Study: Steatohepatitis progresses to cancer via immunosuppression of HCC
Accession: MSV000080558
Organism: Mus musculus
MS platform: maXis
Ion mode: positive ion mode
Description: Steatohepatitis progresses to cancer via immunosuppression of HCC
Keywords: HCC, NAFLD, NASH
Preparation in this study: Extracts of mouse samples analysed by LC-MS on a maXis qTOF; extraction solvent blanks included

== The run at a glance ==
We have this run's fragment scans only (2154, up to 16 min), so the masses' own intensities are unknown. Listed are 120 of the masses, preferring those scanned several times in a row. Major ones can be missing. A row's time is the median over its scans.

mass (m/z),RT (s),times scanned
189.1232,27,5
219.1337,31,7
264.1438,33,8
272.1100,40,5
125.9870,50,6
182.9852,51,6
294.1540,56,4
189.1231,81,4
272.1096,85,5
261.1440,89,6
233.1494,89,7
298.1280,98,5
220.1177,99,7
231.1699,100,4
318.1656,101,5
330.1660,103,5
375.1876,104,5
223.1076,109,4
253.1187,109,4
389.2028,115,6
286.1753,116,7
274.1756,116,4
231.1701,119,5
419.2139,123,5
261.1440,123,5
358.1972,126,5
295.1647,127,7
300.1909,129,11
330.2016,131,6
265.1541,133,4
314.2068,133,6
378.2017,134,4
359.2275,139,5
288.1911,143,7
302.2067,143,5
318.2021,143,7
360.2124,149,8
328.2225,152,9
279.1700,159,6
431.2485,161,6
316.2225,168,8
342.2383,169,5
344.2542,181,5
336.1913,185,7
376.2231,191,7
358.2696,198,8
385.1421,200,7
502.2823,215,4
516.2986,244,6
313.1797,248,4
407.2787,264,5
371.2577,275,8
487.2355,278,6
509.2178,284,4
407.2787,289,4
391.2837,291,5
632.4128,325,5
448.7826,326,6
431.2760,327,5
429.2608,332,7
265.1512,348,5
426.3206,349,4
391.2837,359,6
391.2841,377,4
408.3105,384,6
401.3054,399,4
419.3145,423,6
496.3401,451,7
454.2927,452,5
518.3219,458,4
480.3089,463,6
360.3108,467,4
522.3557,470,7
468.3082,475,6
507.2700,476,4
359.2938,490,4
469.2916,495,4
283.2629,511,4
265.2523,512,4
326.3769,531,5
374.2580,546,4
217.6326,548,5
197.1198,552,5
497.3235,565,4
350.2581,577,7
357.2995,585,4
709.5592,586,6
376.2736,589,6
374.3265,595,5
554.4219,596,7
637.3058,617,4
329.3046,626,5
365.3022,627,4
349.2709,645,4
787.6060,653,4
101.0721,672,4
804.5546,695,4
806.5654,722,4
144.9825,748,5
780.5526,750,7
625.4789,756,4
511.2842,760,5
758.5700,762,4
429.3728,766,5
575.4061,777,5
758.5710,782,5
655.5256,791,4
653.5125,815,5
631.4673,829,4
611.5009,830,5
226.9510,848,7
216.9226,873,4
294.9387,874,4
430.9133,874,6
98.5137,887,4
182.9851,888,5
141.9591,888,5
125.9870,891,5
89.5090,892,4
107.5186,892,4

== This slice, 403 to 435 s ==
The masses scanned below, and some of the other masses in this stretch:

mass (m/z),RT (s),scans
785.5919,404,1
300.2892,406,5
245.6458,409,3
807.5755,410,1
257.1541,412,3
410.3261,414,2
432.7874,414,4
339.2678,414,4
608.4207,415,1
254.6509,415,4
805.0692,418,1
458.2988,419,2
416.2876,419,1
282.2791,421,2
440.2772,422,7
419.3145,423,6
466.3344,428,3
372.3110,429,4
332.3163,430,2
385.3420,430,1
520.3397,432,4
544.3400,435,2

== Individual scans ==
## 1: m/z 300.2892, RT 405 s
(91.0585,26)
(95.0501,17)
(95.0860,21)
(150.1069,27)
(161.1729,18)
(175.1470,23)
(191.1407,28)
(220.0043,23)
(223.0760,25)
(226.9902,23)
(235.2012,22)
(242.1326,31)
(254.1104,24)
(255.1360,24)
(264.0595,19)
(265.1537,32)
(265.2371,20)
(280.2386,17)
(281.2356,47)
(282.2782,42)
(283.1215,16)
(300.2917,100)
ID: Composition C18H38NO2+; not identified further. Some main peaks are unassigned, so the spectrum may be mixed.

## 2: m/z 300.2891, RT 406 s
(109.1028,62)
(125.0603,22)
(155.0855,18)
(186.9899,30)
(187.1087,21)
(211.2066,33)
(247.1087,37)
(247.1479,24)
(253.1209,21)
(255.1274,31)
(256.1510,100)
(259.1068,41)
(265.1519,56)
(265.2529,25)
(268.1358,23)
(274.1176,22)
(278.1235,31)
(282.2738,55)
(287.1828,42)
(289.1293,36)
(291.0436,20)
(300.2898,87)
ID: Composition C18H38NO2+; not identified further. Some main peaks are unassigned, so the spectrum may be mixed.

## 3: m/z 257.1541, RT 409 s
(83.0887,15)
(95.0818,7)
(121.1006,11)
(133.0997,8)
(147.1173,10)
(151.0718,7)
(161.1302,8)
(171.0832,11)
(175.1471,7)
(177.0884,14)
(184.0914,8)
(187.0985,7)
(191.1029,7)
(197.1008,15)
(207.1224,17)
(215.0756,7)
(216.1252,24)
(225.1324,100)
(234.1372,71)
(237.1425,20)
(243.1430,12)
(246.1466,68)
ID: By mass alone: 147.1173 C11H15+.

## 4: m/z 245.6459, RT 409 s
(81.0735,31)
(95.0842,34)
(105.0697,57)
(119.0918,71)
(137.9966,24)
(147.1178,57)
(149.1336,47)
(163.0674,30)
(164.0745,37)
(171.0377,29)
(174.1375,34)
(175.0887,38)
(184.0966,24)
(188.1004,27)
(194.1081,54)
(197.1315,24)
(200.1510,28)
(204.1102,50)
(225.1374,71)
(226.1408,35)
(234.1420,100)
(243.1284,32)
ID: Unknown.

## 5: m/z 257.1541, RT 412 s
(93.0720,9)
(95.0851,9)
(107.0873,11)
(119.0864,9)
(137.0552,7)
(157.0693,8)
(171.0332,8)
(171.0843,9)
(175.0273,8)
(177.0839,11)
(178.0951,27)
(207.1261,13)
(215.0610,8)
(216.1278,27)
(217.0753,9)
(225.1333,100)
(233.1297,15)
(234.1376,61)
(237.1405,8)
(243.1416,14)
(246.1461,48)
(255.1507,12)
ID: By mass alone: 119.0864 C9H11+.

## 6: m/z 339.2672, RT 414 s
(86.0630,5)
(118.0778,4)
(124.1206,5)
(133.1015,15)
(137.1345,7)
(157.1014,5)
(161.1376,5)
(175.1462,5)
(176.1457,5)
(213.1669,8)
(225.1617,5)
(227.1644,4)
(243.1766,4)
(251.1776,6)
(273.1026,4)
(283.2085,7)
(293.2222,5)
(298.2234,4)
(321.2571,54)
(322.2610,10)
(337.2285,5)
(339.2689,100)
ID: Best ion formula, uncertain: C24H35O+.

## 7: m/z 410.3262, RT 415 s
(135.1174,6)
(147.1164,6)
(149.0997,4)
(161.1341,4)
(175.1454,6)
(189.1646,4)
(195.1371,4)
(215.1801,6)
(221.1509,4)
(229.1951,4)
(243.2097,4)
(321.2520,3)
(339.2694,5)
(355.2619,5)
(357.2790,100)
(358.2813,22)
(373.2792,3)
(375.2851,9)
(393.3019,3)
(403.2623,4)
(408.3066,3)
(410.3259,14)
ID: [M+NH4]+ of C24H40O4; a weak lead is ChenoDeoxyCholic acid, CC(CCC(=O)O)C1CCC2C3C(O)CC4CC(O)CCC4(C)C3CCC12C or something close to it. Class: Steroids and steroid derivatives. This scan alone may not settle the call.
Structure candidates for C24H40O4 [M+NH4]+, most likely first: 0.06 ChenoDeoxyCholic acid, CC(CCC(=O)O)C1CCC2C3C(O)CC4CC(O)CCC4(C)C3CCC12C; 0.06 Hyodeoxycholic acid, CC(CCC(=O)O)C1CCC2C3CC(O)C4CC(O)CCC4(C)C3CCC12C; 0.04 Isodeoxycholic acid, CC(CCC(=O)O)C1CCC2C3C(O)CC4CCCCC4(C)C3CC(O)C12C; 0.03 Deoxycholic acid, CC(CCC(=O)O)C1CCC2C3CCC4CC(O)CCC4(C)C3CC(O)C12C; 0.81 other
Peak formulas, by exact mass: m/z 135.1174 C10H15+; m/z 147.1164 C11H15+; m/z 215.1801 C16H23+; m/z 339.2694 C24H35O+; m/z 357.2790 C24H37O2+ loss of 2 H2O + NH3; m/z 410.3259 C24H44NO4+ (precursor)

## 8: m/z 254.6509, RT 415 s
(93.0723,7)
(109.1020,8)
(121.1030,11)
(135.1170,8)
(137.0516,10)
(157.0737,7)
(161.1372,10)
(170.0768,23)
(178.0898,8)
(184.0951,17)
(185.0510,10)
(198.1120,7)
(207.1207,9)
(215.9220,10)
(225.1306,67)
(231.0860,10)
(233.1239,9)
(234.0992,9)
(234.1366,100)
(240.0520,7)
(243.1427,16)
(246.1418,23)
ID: No confident match or formula.

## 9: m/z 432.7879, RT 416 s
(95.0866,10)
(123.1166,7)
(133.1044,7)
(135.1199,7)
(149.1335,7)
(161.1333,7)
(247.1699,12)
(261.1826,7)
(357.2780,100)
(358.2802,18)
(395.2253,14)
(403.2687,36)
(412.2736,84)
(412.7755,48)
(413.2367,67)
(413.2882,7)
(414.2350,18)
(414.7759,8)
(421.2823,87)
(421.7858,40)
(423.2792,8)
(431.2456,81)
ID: By mass alone: 161.1333 C12H17+, 149.1335 C11H17+, 123.1166 C9H15+.

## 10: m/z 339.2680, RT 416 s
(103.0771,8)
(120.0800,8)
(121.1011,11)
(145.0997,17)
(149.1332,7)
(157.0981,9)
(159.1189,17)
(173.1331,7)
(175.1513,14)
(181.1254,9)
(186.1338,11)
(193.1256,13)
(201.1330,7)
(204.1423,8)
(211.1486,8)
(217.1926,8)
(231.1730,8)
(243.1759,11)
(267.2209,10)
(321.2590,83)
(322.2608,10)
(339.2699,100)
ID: Best ion formula, uncertain: C24H35O+.

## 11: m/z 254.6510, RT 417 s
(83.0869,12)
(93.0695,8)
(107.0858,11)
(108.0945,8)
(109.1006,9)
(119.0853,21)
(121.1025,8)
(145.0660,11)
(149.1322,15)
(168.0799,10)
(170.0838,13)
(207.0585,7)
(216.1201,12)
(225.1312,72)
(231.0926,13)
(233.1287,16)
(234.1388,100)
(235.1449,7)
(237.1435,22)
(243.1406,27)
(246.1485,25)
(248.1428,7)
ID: No confident match or formula.

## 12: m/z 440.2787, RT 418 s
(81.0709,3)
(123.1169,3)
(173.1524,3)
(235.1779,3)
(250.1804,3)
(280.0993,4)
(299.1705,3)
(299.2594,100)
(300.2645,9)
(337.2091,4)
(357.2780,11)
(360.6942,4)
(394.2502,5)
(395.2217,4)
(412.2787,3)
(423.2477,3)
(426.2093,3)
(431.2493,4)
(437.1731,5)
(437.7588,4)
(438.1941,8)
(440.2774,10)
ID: Best ion formula, uncertain: C27H38NO4+.

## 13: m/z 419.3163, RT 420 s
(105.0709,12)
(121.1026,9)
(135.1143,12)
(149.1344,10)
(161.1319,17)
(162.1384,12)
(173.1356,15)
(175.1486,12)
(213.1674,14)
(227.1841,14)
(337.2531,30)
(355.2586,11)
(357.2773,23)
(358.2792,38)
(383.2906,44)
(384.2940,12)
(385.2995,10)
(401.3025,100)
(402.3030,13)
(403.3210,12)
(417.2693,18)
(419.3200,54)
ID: By mass alone: 105.0709 C8H9+.

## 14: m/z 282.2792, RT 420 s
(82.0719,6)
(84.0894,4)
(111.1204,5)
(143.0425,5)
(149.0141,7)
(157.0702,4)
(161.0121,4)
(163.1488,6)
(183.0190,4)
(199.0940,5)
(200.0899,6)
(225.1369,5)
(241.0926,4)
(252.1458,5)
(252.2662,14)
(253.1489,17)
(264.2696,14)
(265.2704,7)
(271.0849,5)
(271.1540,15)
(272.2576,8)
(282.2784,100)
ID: Best ion formula, uncertain: C18H36NO+.

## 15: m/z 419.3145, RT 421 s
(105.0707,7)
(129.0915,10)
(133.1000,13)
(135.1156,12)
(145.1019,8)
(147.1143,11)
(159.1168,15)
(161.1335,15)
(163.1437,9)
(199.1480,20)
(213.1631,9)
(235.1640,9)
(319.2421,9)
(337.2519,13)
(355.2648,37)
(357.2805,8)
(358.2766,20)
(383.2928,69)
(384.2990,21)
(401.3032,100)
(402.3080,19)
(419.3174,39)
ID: Composition C26H43O4+; not identified further. This scan alone may not settle the call.

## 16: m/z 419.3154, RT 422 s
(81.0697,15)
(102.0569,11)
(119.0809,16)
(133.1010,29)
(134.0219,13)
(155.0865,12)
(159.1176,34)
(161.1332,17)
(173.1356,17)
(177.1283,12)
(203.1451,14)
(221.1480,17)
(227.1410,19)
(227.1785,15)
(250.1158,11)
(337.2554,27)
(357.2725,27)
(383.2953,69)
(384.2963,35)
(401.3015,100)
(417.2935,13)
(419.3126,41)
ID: Composition C26H43O4+; not identified further.

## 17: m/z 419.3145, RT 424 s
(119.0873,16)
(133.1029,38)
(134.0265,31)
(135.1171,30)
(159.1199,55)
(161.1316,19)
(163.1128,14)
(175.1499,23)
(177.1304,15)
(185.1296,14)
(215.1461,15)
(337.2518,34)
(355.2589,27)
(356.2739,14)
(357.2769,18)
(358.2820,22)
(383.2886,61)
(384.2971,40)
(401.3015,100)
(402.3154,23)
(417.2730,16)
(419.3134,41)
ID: Best ion formula, uncertain: C26H43O4+. Some main peaks are unassigned, so the spectrum may be mixed.

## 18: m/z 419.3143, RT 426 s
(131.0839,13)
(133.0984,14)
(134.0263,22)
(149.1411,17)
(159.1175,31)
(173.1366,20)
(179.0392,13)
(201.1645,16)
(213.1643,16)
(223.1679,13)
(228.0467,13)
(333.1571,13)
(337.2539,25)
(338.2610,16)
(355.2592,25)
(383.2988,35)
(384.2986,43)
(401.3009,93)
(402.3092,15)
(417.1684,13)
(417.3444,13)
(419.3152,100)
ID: C26H43O4+; most likely C26H42O4 as [M+H]+. No structure assigned.

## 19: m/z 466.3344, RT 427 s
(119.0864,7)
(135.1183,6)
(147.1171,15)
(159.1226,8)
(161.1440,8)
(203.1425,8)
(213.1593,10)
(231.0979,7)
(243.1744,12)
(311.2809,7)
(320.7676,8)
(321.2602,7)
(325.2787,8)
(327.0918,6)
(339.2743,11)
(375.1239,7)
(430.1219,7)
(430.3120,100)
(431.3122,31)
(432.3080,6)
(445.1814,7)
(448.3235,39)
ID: Best ion formula, uncertain: C27H48NO3S+.

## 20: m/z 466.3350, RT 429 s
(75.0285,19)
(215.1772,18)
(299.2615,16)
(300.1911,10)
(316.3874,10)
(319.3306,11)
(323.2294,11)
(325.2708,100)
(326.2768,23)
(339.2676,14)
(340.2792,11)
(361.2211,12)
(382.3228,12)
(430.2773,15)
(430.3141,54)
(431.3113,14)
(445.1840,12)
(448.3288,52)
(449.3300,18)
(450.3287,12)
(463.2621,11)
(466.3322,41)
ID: Best ion formula, uncertain: C27H48NO3S+. This scan alone may not settle the call.

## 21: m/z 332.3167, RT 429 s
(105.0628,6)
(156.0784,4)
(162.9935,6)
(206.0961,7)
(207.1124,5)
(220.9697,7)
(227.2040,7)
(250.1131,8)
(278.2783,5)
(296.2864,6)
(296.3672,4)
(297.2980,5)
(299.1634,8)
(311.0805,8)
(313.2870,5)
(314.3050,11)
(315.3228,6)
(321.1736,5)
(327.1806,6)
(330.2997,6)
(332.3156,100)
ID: Best ion formula, uncertain: C19H42NO3+. This scan alone may not settle the call.

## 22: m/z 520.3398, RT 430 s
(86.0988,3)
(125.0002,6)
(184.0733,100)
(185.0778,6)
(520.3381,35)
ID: C26H51NO7P+; most likely C26H50NO7P as [M+H]+. No structure assigned. Class: Glycerophospholipids.
Peak formulas, by exact mass: m/z 125.0002 C2H6O4P+; m/z 184.0733 C5H15NO4P+; m/z 520.3381 C26H51NO7P+ (precursor)

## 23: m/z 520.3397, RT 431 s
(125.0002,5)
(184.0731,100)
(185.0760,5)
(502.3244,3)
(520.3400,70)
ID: Likely the lipid LPC 18:2 (C26H50NO7P, [M+H]+).
Peak formulas, by exact mass: m/z 125.0002 C2H6O4P+; m/z 184.0731 C5H15NO4P+; m/z 520.3400 C26H51NO7P+ (precursor)

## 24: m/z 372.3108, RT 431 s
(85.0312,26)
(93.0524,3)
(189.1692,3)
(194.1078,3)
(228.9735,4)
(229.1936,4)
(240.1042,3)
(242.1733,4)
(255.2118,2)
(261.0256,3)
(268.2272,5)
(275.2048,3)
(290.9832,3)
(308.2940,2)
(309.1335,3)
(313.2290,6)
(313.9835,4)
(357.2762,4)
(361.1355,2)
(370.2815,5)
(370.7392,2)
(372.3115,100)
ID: Best ion formula, uncertain: C21H42NO4+.

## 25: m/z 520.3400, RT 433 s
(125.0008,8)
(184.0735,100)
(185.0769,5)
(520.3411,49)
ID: C26H51NO7P+; most likely C26H50NO7P as [M+H]+. No structure assigned. Class: Glycerophospholipids.
Peak formulas, by exact mass: m/z 125.0008 C2H6O4P+; m/z 184.0735 C5H15NO4P+; m/z 520.3411 C26H51NO7P+ (precursor)

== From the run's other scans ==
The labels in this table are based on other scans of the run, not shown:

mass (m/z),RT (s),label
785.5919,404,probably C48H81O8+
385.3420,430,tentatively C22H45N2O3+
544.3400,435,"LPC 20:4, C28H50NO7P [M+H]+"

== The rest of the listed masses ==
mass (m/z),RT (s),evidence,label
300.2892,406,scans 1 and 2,probably C18H38NO2+ (the spectrum may be mixed)
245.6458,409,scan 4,unassigned
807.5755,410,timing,probably [2M+Na]+ of the molecule that gives 410.3261 (tentatively ChenoDeoxyCholic acid or an isomer)
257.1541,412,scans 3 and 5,unassigned
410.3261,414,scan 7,"tentatively ChenoDeoxyCholic acid or an isomer, C24H40O4 [M+NH4]+"
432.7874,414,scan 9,unassigned
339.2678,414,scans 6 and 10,tentatively C24H35O+
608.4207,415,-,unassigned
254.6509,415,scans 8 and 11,unassigned
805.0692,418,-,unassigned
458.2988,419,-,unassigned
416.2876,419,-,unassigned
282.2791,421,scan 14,tentatively C18H36NO+
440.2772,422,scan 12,tentatively C27H38NO4+
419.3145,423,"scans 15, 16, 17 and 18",probably C26H42O4 [M+H]+
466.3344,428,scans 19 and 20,tentatively C27H48NO3S+
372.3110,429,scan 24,tentatively C21H42NO4+
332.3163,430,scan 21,tentatively C19H42NO3+
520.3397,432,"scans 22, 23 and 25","likely LPC 18:2, C26H50NO7P [M+H]+"

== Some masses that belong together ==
- At 414 s, 2 masses probably come from one molecule, tentatively ChenoDeoxyCholic acid or an isomer (C24H40O4): 410.3261 [M+NH4]+ and 807.5755 [2M+Na]+.